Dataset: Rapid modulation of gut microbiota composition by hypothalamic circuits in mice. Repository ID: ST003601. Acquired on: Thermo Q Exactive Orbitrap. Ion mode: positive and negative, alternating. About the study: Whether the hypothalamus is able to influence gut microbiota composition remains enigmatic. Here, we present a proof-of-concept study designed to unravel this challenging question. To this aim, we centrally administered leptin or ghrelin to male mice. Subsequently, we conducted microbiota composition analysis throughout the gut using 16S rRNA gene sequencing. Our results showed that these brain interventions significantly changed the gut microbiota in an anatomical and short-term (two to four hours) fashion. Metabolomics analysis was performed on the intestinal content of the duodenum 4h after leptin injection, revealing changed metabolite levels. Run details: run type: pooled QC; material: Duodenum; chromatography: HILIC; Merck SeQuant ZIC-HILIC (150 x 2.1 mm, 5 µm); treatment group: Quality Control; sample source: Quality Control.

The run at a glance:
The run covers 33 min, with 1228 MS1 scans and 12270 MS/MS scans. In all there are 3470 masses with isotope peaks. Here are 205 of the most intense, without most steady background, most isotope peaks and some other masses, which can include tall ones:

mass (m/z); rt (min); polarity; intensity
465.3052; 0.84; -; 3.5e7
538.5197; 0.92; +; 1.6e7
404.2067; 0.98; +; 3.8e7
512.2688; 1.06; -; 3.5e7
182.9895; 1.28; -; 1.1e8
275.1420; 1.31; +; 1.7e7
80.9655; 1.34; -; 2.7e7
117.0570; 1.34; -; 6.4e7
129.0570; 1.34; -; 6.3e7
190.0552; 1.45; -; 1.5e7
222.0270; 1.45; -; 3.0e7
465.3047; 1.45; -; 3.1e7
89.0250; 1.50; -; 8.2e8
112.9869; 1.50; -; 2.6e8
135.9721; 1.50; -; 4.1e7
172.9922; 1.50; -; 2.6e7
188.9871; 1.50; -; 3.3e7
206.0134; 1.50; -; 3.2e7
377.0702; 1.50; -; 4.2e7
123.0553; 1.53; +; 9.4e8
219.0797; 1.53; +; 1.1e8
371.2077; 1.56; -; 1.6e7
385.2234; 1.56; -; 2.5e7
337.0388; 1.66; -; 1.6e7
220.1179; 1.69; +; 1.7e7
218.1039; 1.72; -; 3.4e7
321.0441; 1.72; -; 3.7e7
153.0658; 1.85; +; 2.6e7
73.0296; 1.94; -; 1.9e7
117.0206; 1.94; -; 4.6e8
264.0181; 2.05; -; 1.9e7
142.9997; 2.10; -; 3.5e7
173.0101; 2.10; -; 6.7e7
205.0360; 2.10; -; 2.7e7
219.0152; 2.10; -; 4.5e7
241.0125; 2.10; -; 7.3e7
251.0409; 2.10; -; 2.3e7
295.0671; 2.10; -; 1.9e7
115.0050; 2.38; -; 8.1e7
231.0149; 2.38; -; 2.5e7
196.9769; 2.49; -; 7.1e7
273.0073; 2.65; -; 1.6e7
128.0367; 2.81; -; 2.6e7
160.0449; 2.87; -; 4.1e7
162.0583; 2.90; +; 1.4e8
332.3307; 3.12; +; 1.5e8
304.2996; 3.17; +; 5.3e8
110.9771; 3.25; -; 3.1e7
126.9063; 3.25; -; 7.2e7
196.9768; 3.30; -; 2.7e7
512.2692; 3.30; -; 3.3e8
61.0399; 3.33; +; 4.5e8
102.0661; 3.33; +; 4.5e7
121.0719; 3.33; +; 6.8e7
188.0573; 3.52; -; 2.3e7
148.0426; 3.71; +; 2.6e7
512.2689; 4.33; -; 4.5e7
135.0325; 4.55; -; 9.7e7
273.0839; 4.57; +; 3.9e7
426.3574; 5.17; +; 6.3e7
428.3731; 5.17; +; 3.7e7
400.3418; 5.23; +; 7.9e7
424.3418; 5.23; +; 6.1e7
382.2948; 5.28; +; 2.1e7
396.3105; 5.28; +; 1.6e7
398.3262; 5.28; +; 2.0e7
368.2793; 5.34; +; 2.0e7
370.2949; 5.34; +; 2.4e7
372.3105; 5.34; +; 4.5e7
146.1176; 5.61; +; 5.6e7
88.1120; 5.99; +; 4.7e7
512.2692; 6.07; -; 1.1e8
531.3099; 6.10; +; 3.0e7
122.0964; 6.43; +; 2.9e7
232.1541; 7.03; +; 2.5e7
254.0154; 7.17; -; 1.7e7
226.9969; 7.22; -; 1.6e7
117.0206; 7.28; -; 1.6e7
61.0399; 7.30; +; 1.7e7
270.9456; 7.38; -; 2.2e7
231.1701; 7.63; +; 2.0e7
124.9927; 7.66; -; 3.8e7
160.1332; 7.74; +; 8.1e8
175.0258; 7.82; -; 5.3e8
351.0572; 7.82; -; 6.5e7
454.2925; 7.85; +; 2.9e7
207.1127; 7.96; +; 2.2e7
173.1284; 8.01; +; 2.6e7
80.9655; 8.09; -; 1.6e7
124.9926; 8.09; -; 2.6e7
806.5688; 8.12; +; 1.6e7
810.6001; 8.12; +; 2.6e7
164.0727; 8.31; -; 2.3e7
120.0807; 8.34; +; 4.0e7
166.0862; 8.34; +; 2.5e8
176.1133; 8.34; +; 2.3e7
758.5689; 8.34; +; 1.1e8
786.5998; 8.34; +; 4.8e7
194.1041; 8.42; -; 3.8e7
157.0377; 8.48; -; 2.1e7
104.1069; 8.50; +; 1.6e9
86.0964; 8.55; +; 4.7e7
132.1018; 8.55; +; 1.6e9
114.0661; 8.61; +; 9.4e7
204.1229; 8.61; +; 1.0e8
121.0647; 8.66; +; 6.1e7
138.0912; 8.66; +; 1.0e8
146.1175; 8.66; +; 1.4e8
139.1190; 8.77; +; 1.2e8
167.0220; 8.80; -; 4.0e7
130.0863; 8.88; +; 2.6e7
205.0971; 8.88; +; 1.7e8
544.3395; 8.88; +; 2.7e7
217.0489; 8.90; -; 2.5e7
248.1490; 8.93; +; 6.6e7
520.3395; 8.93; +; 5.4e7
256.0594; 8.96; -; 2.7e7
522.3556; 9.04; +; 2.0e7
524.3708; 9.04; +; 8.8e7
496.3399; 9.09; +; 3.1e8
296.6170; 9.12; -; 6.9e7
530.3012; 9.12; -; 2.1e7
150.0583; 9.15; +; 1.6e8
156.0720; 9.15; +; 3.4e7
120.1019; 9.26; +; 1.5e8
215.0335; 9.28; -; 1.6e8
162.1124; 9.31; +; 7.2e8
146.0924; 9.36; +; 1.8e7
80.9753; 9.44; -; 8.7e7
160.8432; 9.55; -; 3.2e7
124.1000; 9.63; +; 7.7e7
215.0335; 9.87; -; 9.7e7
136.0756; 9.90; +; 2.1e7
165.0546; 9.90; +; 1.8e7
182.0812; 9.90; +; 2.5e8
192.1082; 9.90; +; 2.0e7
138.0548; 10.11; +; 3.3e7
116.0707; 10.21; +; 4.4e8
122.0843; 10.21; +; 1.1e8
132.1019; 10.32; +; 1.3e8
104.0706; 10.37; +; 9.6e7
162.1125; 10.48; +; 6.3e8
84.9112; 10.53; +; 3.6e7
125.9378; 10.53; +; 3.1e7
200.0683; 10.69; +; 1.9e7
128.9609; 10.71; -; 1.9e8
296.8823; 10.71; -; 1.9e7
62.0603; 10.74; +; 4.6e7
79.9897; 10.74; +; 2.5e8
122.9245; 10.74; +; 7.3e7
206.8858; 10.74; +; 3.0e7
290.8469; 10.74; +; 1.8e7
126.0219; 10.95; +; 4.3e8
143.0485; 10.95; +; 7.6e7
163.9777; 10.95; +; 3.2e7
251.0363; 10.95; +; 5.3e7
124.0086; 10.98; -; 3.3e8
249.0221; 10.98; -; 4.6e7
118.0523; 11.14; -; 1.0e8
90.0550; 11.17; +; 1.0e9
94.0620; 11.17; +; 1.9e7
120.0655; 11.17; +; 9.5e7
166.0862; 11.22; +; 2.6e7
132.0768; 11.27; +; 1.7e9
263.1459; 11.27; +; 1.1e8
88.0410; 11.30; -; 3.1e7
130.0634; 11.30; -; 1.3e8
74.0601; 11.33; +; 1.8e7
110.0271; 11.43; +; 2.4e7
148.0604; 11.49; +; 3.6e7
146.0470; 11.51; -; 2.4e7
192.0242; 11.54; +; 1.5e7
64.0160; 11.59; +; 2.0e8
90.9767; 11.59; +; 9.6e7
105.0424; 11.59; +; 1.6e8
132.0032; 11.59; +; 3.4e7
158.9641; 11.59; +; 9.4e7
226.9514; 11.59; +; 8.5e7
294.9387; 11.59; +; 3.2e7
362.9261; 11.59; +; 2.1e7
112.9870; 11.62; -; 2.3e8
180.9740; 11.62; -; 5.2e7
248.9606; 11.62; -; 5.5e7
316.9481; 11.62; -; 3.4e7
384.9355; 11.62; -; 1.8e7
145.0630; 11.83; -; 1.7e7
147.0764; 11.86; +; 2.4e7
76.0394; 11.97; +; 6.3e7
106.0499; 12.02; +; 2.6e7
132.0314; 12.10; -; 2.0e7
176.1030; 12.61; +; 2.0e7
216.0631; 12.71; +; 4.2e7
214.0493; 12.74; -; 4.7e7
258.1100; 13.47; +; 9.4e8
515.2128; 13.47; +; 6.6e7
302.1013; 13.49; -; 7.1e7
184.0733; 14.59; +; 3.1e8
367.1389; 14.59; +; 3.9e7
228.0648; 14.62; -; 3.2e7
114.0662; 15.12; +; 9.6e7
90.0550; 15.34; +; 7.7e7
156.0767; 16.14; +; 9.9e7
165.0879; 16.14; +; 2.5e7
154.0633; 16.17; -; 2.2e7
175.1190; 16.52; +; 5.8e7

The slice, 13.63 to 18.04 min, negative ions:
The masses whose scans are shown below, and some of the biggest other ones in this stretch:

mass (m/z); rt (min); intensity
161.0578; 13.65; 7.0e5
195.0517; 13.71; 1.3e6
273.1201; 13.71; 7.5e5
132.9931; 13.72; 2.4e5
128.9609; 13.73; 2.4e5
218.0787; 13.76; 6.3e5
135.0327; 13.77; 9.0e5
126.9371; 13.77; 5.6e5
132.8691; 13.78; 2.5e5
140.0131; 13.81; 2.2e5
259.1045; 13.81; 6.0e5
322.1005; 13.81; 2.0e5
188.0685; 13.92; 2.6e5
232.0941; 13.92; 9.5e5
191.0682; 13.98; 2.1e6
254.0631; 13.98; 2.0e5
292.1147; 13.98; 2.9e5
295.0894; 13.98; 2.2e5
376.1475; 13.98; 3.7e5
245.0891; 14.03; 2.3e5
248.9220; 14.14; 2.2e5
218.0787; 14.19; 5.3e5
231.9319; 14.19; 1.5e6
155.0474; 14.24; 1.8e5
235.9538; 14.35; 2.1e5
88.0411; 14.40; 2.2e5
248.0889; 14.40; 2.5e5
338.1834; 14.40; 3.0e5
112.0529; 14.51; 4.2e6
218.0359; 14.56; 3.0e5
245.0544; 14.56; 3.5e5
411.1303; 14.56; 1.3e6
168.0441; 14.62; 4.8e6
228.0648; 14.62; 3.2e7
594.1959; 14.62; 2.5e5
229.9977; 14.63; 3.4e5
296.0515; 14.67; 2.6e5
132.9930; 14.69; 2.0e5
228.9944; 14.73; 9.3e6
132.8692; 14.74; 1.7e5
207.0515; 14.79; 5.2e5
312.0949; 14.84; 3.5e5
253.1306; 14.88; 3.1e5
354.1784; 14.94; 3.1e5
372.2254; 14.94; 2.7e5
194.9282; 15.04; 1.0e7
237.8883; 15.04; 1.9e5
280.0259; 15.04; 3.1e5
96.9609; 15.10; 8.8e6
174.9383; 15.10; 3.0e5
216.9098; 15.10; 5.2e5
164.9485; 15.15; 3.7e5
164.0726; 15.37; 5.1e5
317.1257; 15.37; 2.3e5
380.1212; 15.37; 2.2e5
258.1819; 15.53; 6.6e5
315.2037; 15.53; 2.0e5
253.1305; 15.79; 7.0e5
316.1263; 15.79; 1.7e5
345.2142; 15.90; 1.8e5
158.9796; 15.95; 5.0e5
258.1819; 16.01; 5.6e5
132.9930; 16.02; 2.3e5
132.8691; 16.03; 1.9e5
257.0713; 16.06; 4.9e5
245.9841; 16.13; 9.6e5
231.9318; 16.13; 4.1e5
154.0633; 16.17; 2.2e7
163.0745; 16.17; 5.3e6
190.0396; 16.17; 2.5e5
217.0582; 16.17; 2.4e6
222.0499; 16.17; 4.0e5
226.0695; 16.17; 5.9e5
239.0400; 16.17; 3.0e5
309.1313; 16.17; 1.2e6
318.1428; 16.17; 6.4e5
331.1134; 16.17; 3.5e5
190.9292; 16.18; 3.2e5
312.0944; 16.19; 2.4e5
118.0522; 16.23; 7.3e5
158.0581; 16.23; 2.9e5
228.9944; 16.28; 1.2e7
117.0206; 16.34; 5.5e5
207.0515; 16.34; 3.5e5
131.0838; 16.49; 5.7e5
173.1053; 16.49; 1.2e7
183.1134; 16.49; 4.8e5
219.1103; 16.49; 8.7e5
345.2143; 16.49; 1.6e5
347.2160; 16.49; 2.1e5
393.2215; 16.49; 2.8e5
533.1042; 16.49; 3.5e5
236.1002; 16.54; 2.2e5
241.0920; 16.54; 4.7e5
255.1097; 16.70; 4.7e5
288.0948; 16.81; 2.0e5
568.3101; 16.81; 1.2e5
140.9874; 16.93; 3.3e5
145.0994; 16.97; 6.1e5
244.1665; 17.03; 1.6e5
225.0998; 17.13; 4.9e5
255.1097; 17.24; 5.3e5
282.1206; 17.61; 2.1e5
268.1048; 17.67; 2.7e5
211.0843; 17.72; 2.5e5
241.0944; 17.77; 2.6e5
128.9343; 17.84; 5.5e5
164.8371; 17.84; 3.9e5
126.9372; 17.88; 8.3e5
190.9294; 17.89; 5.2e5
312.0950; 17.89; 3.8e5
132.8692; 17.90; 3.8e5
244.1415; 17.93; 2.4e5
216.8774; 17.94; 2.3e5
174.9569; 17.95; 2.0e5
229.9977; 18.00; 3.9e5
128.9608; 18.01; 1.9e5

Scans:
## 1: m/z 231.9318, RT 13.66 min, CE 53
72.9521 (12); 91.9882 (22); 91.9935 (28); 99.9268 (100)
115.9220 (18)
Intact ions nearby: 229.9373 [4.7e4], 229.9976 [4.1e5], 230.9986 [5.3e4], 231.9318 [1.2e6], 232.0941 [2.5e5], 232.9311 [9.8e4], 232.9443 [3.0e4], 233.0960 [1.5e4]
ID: Reads as inorganic or metal-containing ion. This scan alone may not settle the call.

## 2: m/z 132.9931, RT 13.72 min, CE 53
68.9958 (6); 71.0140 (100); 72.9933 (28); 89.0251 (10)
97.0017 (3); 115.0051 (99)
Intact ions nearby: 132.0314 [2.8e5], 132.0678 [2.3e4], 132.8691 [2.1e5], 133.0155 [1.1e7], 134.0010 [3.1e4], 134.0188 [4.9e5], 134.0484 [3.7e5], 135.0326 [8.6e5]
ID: Low-mass fragments fit 71.0140 C3H3O2-. The spectrum may be mixed.

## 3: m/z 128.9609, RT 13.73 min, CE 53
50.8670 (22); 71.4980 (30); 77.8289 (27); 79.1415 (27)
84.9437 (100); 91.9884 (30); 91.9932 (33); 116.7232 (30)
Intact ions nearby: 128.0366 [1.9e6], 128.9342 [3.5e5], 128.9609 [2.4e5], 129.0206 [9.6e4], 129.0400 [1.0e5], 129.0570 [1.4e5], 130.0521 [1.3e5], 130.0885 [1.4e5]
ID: Reads as inorganic or metal-containing ion. This scan alone may not settle the call. The spectrum may be mixed.

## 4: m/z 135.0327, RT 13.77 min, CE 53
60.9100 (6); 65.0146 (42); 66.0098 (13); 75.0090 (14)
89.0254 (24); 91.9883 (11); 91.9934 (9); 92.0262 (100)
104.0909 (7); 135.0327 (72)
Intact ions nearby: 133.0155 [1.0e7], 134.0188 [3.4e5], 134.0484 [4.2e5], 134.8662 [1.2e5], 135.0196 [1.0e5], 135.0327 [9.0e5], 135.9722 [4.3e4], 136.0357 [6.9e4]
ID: Precursor loses HNCO to 92.0262.

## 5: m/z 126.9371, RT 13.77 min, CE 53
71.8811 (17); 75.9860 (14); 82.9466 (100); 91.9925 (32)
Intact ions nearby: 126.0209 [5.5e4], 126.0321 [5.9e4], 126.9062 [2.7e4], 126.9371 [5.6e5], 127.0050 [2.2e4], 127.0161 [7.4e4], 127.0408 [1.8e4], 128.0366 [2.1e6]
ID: Reads as inorganic or metal-containing ion. This scan alone may not settle the call.

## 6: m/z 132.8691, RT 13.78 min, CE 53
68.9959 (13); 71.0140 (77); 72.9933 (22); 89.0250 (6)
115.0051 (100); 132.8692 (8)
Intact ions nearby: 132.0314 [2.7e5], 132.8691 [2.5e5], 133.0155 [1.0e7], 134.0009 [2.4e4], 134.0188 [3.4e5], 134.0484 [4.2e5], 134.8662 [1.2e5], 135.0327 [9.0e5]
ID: No confident match or formula. The spectrum may be mixed.

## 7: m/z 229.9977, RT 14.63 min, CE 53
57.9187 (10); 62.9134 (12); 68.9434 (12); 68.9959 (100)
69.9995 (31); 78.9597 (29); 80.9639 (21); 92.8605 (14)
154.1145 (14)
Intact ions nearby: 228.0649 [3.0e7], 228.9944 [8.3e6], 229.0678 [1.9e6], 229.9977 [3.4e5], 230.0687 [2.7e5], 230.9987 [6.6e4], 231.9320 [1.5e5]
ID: Best ion formula, uncertain: C4H3F6O4-. The selected precursor is its M+1 isotope peak.

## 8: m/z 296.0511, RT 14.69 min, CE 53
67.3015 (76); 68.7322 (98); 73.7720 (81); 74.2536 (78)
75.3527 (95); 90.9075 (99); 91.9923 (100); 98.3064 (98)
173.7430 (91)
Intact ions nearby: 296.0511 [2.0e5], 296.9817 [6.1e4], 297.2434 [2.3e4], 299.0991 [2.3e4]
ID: Best ion formula, uncertain: C7H16NNaO8P-. Another ion of the same compound would help confirm this. Some main peaks are unassigned, so the spectrum may be mixed.

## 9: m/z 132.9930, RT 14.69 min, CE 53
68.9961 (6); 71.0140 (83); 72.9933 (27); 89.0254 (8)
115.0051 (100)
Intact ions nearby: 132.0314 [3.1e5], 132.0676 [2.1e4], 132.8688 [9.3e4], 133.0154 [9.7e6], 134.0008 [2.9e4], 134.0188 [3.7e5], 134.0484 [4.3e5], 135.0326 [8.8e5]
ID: Low-mass fragments fit 71.0140 C3H3O2-. The spectrum may be mixed.

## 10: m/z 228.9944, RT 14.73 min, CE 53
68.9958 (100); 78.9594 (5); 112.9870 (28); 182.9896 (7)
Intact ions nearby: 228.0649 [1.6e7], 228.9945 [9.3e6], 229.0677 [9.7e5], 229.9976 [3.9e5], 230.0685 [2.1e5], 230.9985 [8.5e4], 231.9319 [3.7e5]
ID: Best ion formula, uncertain: C4H3F6O4-.
Fragment ions: 68.9958 = CF3- | 182.9896 = C3HF6O2- (CH2O2 lost)

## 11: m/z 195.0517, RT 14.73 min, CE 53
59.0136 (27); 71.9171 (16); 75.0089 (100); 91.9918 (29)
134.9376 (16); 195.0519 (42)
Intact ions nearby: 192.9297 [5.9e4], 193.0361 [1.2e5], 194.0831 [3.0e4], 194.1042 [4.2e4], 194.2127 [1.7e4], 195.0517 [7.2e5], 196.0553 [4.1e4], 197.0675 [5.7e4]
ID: Best ion formula, uncertain: C6H11O7-. This scan alone may not settle the call.
Fragment ions: 59.0136 = C2H3O2- | 75.0089 = C2H3O3- | 195.0519 = precursor

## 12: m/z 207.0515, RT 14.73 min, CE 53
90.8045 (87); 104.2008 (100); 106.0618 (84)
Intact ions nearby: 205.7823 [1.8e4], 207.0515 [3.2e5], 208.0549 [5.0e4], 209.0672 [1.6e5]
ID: Ion formula C7H11O7-; adduct and structure open. This scan alone may not settle the call. Some main peaks are unassigned, so the spectrum may be mixed.

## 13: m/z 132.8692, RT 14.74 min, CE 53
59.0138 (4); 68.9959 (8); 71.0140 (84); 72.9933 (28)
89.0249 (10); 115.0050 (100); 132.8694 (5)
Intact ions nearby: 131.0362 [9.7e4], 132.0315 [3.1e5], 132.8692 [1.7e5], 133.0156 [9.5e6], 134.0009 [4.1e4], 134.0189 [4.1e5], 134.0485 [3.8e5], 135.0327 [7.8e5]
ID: Unassigned. The spectrum may be mixed.

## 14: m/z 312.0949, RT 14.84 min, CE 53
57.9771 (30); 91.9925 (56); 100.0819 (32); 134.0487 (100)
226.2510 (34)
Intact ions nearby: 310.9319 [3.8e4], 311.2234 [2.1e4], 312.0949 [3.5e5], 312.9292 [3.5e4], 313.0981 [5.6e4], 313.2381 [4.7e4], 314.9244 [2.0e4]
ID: Tentatively Adenosine, Nc1ncnc2c1ncn2C1OC(CO)C(O)C1O or a related isomer (C10H13N5O4, [M+HCOO]-). Some main peaks are unassigned, so the spectrum may be mixed.

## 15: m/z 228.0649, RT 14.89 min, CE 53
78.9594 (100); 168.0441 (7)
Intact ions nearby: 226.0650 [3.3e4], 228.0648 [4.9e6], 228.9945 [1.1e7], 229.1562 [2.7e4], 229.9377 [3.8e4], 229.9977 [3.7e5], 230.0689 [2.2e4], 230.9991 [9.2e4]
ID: Likely Phosphocholine, C[N+](C)(C)CCOP(=O)([O-])O (C5H14NO4P, [M+HCOO]-).
Chance of each structure: Phosphocholine, C[N+](C)(C)CCOP(=O)([O-])O as [M+HCOO]-: 86% | Demanyl phosphate, CN(C)CCOP(=O)(O)O as [M+CH3COO]-: 3% | other: 11%
Fragment ions: 78.9594 = O3P- metaphosphate | 168.0441 = C4H11NO4P- from *[N+](C)(C)CCOP(=O)([O-])O

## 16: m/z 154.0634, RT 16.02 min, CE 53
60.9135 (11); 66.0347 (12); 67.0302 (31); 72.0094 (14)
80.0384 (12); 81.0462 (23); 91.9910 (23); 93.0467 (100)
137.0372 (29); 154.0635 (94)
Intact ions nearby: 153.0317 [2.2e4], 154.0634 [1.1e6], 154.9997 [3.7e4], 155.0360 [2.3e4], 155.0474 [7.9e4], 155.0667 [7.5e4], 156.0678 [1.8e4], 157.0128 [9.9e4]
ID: Precursor loses NH3 to 137.0372. Low-mass fragments fit 81.0462 C4H5N2-, 72.0094 C2H2NO2-, 67.0302 C3H3N2-, 66.0347 C4H4N-.

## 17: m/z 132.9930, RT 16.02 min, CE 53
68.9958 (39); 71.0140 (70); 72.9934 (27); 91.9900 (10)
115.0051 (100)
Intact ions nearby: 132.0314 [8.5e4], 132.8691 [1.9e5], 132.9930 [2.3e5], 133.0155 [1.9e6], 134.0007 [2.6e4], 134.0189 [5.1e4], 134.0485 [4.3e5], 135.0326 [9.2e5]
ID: Low-mass fragments fit 71.0140 C3H3O2-. The spectrum may be mixed.

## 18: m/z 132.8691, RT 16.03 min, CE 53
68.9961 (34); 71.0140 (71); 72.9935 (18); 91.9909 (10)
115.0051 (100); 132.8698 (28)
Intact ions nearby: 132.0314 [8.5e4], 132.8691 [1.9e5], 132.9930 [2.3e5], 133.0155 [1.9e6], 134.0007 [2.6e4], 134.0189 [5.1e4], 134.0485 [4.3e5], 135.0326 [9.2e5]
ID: Not annotated. The spectrum may be mixed.

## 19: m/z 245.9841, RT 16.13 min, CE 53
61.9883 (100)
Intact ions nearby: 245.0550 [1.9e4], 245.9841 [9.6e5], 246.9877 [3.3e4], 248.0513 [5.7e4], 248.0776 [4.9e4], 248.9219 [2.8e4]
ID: Formula candidates: C4H9NO7PS-, score 0.18.

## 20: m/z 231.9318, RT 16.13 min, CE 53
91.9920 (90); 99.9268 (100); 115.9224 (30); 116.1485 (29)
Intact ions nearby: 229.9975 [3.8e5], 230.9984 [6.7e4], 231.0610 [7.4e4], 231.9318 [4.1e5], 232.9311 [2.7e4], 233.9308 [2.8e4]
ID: Reads as inorganic or metal-containing ion. This scan alone may not settle the call.

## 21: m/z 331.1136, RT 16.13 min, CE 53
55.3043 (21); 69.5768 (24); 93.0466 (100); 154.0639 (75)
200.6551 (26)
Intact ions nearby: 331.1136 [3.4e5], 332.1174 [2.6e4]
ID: Best ion formula, uncertain: C12H16N6NaO4-. Another ion of the same compound would help confirm this.
Fragment ions: 93.0466 = C5H5N2- | 154.0639 = C9H9NNa-

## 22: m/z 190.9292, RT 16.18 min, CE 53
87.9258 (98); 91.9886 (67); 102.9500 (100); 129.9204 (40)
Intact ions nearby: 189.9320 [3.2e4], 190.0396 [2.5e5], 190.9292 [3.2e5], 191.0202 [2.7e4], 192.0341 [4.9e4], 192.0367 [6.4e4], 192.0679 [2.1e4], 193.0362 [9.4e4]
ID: Reads as inorganic or metal-containing ion.

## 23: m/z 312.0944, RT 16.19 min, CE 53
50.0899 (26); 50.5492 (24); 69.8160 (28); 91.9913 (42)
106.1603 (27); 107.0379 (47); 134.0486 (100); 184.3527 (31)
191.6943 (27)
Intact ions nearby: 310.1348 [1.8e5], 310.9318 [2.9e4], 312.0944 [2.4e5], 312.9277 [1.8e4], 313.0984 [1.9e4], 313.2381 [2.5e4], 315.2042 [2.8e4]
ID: [M+HCOO]- of C10H13N5O4; best candidate, uncertain: Adenosine, Nc1ncnc2c1ncn2C1OC(CO)C(O)C1O.
Chance of each structure for C10H13N5O4 [M+HCOO]-: Adenosine, Nc1ncnc2c1ncn2C1OC(CO)C(O)C1O: 68% | other: 32%
Fragment ions: 107.0379 = C6H5NO-• | 134.0486 = C7H6N2O-•

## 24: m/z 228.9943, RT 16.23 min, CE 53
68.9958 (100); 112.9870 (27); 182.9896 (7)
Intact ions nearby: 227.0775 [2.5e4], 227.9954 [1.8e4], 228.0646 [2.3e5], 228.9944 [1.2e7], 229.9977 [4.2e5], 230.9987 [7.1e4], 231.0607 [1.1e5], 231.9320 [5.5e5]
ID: Best ion formula, uncertain: C4H3F6O4-.
Fragment ions: 68.9958 = CF3- | 182.9896 = C3HF6O2- (CH2O2 lost)

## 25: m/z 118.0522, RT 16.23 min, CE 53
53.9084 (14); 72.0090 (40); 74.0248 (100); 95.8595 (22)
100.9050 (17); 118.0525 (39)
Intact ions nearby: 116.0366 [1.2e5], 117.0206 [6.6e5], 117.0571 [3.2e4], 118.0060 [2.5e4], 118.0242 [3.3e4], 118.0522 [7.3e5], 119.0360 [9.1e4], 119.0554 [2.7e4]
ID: Low-mass fragments fit 74.0248 C2H4NO2-, 72.0090 C2H2NO2-.

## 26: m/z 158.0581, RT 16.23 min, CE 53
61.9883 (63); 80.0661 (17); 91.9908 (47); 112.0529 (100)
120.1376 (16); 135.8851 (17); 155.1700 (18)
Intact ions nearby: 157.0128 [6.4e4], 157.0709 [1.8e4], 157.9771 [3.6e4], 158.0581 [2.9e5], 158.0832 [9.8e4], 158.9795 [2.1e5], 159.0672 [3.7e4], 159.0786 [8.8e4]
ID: Best ion formula, uncertain: C3H13NO4P-.

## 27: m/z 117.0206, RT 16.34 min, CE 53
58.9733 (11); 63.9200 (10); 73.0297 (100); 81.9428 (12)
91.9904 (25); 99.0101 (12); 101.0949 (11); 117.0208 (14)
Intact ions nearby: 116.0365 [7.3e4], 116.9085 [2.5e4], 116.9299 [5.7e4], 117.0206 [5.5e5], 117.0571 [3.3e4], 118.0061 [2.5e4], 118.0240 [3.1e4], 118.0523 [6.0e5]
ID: Precursor loses H2O to 99.0101, CO2 to 73.0297. Low-mass fragments fit 73.0297 C3H5O2-.

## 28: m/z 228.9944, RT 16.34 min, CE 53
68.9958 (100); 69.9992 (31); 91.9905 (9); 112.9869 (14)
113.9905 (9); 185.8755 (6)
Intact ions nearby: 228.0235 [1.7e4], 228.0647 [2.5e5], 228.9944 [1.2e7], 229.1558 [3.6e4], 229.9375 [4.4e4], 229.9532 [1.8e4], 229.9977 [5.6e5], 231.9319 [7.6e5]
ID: Ion formula C4H3F6O4-; adduct and structure open. Class: Organooxygen compounds. This scan alone may not settle the call.
Fragment ions: 68.9958 = CF3-

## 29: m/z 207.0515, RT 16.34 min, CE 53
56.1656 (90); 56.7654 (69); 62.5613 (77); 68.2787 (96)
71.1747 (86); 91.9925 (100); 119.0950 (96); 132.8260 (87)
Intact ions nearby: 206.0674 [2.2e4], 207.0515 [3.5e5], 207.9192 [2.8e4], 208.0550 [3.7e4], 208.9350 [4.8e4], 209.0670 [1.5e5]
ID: Ion formula C7H11O7-; adduct and structure open. This scan alone may not settle the call. Some main peaks are unassigned, so the spectrum may be mixed.

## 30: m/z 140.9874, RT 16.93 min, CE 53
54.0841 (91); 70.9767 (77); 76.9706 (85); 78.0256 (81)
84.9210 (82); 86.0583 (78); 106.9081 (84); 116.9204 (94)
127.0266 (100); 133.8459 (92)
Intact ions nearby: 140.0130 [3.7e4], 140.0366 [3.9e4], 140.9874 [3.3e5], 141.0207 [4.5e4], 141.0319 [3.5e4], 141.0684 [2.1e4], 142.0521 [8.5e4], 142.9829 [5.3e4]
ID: Reads as inorganic or metal-containing ion.

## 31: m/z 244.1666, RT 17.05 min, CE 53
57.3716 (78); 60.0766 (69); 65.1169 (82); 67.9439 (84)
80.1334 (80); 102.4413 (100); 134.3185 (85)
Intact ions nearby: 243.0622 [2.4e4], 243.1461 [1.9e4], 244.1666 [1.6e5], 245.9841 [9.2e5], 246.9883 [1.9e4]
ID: Best ion formula, uncertain: C11H22N3O3-. This scan alone may not settle the call. Some main peaks are unassigned, so the spectrum may be mixed.

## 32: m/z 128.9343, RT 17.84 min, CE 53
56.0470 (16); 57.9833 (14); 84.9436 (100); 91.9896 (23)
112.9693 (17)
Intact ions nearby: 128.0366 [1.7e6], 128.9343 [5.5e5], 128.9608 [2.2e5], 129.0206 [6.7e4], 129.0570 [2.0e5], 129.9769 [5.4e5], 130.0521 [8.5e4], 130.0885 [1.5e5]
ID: Reads as inorganic or metal-containing ion.

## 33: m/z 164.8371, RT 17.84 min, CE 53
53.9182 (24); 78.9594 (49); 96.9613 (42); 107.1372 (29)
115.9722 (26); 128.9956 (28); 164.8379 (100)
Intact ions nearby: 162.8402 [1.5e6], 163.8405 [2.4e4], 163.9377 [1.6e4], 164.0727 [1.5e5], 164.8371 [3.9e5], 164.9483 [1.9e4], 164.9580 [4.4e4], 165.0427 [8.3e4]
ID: Reads as inorganic or metal-containing ion.

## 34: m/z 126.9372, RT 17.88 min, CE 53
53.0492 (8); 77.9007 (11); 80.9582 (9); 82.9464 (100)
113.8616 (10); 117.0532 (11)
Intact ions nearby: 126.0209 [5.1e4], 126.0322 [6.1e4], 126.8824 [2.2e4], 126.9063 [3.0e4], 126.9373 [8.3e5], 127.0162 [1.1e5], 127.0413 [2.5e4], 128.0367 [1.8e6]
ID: Reads as inorganic or metal-containing ion.

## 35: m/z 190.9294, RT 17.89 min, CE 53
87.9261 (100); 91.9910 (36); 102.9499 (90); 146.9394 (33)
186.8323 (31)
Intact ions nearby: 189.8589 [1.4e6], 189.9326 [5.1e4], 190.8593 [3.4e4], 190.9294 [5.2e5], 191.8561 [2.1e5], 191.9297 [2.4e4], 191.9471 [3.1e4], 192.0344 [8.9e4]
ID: Reads as inorganic or metal-containing ion.

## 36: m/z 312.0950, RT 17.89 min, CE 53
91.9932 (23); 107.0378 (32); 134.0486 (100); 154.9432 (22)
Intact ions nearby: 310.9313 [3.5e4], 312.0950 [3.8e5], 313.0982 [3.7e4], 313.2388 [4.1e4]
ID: [M+HCOO]- of C10H13N5O4; best candidate, uncertain: Adenosine, Nc1ncnc2c1ncn2C1OC(CO)C(O)C1O.
Chance of each structure for C10H13N5O4 [M+HCOO]-: Adenosine, Nc1ncnc2c1ncn2C1OC(CO)C(O)C1O: 68% | other: 32%
Fragment ions: 107.0378 = C6H5NO-• | 134.0486 = C7H6N2O-•

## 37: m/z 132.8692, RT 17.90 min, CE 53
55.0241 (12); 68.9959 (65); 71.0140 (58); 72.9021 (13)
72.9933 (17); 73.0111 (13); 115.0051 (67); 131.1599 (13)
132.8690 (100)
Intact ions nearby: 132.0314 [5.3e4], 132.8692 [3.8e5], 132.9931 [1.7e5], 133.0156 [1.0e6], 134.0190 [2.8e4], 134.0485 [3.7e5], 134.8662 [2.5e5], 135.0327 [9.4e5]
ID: Not annotated. The spectrum may be mixed.

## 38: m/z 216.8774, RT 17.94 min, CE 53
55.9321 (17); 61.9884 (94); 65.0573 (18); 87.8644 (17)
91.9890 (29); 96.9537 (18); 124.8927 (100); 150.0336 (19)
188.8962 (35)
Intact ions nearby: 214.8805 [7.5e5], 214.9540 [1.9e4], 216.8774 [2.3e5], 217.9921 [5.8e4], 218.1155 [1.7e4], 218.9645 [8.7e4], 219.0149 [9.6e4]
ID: Reads as inorganic or metal-containing ion.

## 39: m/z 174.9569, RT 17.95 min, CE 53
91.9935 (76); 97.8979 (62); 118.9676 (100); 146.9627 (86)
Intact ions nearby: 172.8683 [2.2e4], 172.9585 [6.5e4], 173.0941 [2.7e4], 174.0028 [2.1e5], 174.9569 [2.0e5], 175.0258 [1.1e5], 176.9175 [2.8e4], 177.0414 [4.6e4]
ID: Reads as inorganic or metal-containing ion.

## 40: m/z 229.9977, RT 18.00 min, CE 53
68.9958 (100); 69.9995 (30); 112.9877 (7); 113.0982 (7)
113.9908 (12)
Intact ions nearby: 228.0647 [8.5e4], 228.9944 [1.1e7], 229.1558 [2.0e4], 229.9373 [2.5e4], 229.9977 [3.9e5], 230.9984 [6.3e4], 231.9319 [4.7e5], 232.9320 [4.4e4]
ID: Best ion formula, uncertain: C4H3F6O4-. The selected precursor is its M+1 isotope peak.

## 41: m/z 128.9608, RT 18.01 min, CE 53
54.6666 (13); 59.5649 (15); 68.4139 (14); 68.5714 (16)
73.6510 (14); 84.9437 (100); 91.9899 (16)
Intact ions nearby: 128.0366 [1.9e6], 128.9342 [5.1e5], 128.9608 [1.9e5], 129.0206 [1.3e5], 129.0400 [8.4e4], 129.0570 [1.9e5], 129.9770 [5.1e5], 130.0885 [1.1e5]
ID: Reads as inorganic or metal-containing ion. This scan alone may not settle the call. The spectrum may be mixed.

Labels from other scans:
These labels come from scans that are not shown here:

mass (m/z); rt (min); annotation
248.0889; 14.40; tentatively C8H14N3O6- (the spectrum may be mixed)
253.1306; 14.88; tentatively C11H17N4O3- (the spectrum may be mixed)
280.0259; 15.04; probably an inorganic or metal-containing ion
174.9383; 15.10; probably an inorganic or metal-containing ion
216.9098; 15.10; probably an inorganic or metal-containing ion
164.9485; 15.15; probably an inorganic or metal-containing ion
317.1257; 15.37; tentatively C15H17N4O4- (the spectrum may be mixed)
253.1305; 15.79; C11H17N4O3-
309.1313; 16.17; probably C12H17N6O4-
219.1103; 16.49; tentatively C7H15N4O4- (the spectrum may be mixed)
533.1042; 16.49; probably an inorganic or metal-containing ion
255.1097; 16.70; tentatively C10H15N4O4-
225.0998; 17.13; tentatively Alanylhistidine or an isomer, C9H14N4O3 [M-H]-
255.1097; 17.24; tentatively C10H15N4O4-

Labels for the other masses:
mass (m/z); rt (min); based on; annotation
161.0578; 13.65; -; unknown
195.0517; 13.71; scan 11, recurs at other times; tentatively C6H11O7- (perhaps background, or a peak's tail)
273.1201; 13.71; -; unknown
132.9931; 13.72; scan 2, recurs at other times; unknown (perhaps background, or a peak's tail)
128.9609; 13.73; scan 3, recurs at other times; probably an inorganic or metal-containing ion (perhaps background, or a peak's tail)
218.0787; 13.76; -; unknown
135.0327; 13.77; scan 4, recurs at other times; unknown (perhaps background, or a peak's tail)
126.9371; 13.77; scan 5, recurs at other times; probably an inorganic or metal-containing ion (perhaps background, or a peak's tail)
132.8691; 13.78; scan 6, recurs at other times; unknown (perhaps background, or a peak's tail)
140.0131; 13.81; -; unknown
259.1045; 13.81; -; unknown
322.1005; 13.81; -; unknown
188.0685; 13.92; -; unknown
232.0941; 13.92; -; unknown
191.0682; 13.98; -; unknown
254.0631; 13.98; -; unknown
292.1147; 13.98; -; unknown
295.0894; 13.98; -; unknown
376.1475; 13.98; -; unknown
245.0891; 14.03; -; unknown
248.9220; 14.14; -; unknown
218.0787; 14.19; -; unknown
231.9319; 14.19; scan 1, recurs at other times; probably an inorganic or metal-containing ion (perhaps background, or a peak's tail)
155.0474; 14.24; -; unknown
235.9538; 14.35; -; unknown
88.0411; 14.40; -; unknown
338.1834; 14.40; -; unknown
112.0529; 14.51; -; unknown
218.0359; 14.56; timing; probably [M+Cl]- of the molecule that gives 228.0648 (likely Phosphocholine)
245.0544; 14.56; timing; probably [M+NO3]- of the molecule that gives 228.0648 (likely Phosphocholine)
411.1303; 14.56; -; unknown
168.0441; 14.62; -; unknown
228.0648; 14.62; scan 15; likely Phosphocholine, C5H14NO4P [M+HCOO]-
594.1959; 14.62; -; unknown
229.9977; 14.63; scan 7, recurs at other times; perhaps an isotope peak of C4H3F6O4- (perhaps background, or a peak's tail)
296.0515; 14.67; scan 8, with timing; probably [M+HCOO+HCOONa]- of the molecule that gives 228.0648 (likely Phosphocholine)
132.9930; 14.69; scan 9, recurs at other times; unknown (perhaps background, or a peak's tail)
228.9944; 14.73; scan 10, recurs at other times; tentatively C4H3F6O4- (perhaps background, or a peak's tail)
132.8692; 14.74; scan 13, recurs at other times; unknown (perhaps background, or a peak's tail)
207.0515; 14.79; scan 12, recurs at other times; probably C7H11O7- (the spectrum may be mixed) (perhaps background, or a peak's tail)
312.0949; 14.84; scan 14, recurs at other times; tentatively Adenosine or an isomer, C10H13N5O4 [M+HCOO]- (the spectrum may be mixed) (perhaps background, or a peak's tail)
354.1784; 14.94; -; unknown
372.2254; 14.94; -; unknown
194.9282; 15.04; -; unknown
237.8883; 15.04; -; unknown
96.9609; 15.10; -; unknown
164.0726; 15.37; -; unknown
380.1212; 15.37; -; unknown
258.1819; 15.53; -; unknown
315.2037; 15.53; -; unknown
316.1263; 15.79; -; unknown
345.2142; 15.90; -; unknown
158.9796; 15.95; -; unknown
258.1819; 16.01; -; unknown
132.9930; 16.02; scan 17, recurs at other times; unknown (perhaps background, or a peak's tail)
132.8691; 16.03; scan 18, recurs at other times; unknown (perhaps background, or a peak's tail)
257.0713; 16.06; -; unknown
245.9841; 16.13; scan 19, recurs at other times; unknown (perhaps background, or a peak's tail)
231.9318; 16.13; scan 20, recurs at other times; probably an inorganic or metal-containing ion (perhaps background, or a peak's tail)
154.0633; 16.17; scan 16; unknown
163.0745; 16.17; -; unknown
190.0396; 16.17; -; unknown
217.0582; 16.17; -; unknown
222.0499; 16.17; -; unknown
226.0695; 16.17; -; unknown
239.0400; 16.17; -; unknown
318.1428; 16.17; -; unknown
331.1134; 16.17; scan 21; tentatively C12H16N6NaO4-
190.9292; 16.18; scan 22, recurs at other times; probably an inorganic or metal-containing ion (perhaps background, or a peak's tail)
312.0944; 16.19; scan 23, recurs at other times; tentatively Adenosine, C10H13N5O4 [M+HCOO]- (perhaps background, or a peak's tail)
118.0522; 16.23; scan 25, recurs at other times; unknown (perhaps background, or a peak's tail)
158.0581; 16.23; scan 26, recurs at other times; tentatively C3H13NO4P- (perhaps background, or a peak's tail)
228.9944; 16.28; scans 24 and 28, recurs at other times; tentatively C4H3F6O4- (perhaps background, or a peak's tail)
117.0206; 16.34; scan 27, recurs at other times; unknown (perhaps background, or a peak's tail)
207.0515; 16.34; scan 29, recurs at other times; probably C7H11O7- (the spectrum may be mixed) (perhaps background, or a peak's tail)
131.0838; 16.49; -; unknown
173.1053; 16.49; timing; probably [M-H]- of the molecule that gives 219.1103 (tentatively C6H14N4O2)
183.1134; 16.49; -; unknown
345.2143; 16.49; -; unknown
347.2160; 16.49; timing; probably [2M-H]- of the molecule that gives 219.1103 (tentatively C6H14N4O2)
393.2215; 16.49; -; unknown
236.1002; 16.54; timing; probably [M+NO3]- of the molecule that gives 219.1103 (tentatively C6H14N4O2)
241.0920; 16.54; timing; probably [M-H+HCOONa]- of the molecule that gives 219.1103 (tentatively C6H14N4O2)
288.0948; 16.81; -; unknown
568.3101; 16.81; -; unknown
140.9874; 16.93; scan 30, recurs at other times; probably an inorganic or metal-containing ion (perhaps background, or a peak's tail)
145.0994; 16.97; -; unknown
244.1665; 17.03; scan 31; tentatively C11H22N3O3- (the spectrum may be mixed)
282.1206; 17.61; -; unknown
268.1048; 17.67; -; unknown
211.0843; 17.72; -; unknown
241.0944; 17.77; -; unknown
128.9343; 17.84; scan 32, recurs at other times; probably an inorganic or metal-containing ion (perhaps background, or a peak's tail)
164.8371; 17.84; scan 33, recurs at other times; probably an inorganic or metal-containing ion (perhaps background, or a peak's tail)
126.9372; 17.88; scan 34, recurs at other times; probably an inorganic or metal-containing ion (perhaps background, or a peak's tail)
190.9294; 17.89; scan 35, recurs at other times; probably an inorganic or metal-containing ion (perhaps background, or a peak's tail)
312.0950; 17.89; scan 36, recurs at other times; tentatively Adenosine, C10H13N5O4 [M+HCOO]- (perhaps background, or a peak's tail)
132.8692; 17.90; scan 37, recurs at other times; unknown (perhaps background, or a peak's tail)
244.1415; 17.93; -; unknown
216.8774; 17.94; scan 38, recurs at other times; probably an inorganic or metal-containing ion (perhaps background, or a peak's tail)
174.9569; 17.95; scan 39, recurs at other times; probably an inorganic or metal-containing ion (perhaps background, or a peak's tail)
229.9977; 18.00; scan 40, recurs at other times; perhaps an isotope peak of C4H3F6O4- (perhaps background, or a peak's tail)
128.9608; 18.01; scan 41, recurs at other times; probably an inorganic or metal-containing ion (perhaps background, or a peak's tail)

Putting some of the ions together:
- At 14.62 min, 4 masses probably come from one molecule, likely Phosphocholine (C5H14NO4P): 228.0648 [M+HCOO]-, 218.0359 [M+Cl]-, 245.0544 [M+NO3]- and 296.0515 [M+HCOO+HCOONa]-.
- At 16.49 min, 5 masses probably come from one molecule, C6H14N4O2: 219.1103 [M+HCOO]-, 173.1053 [M-H]-, 236.1002 [M+NO3]-, 241.0920 [M-H+HCOONa]- and 347.2160 [2M-H]-.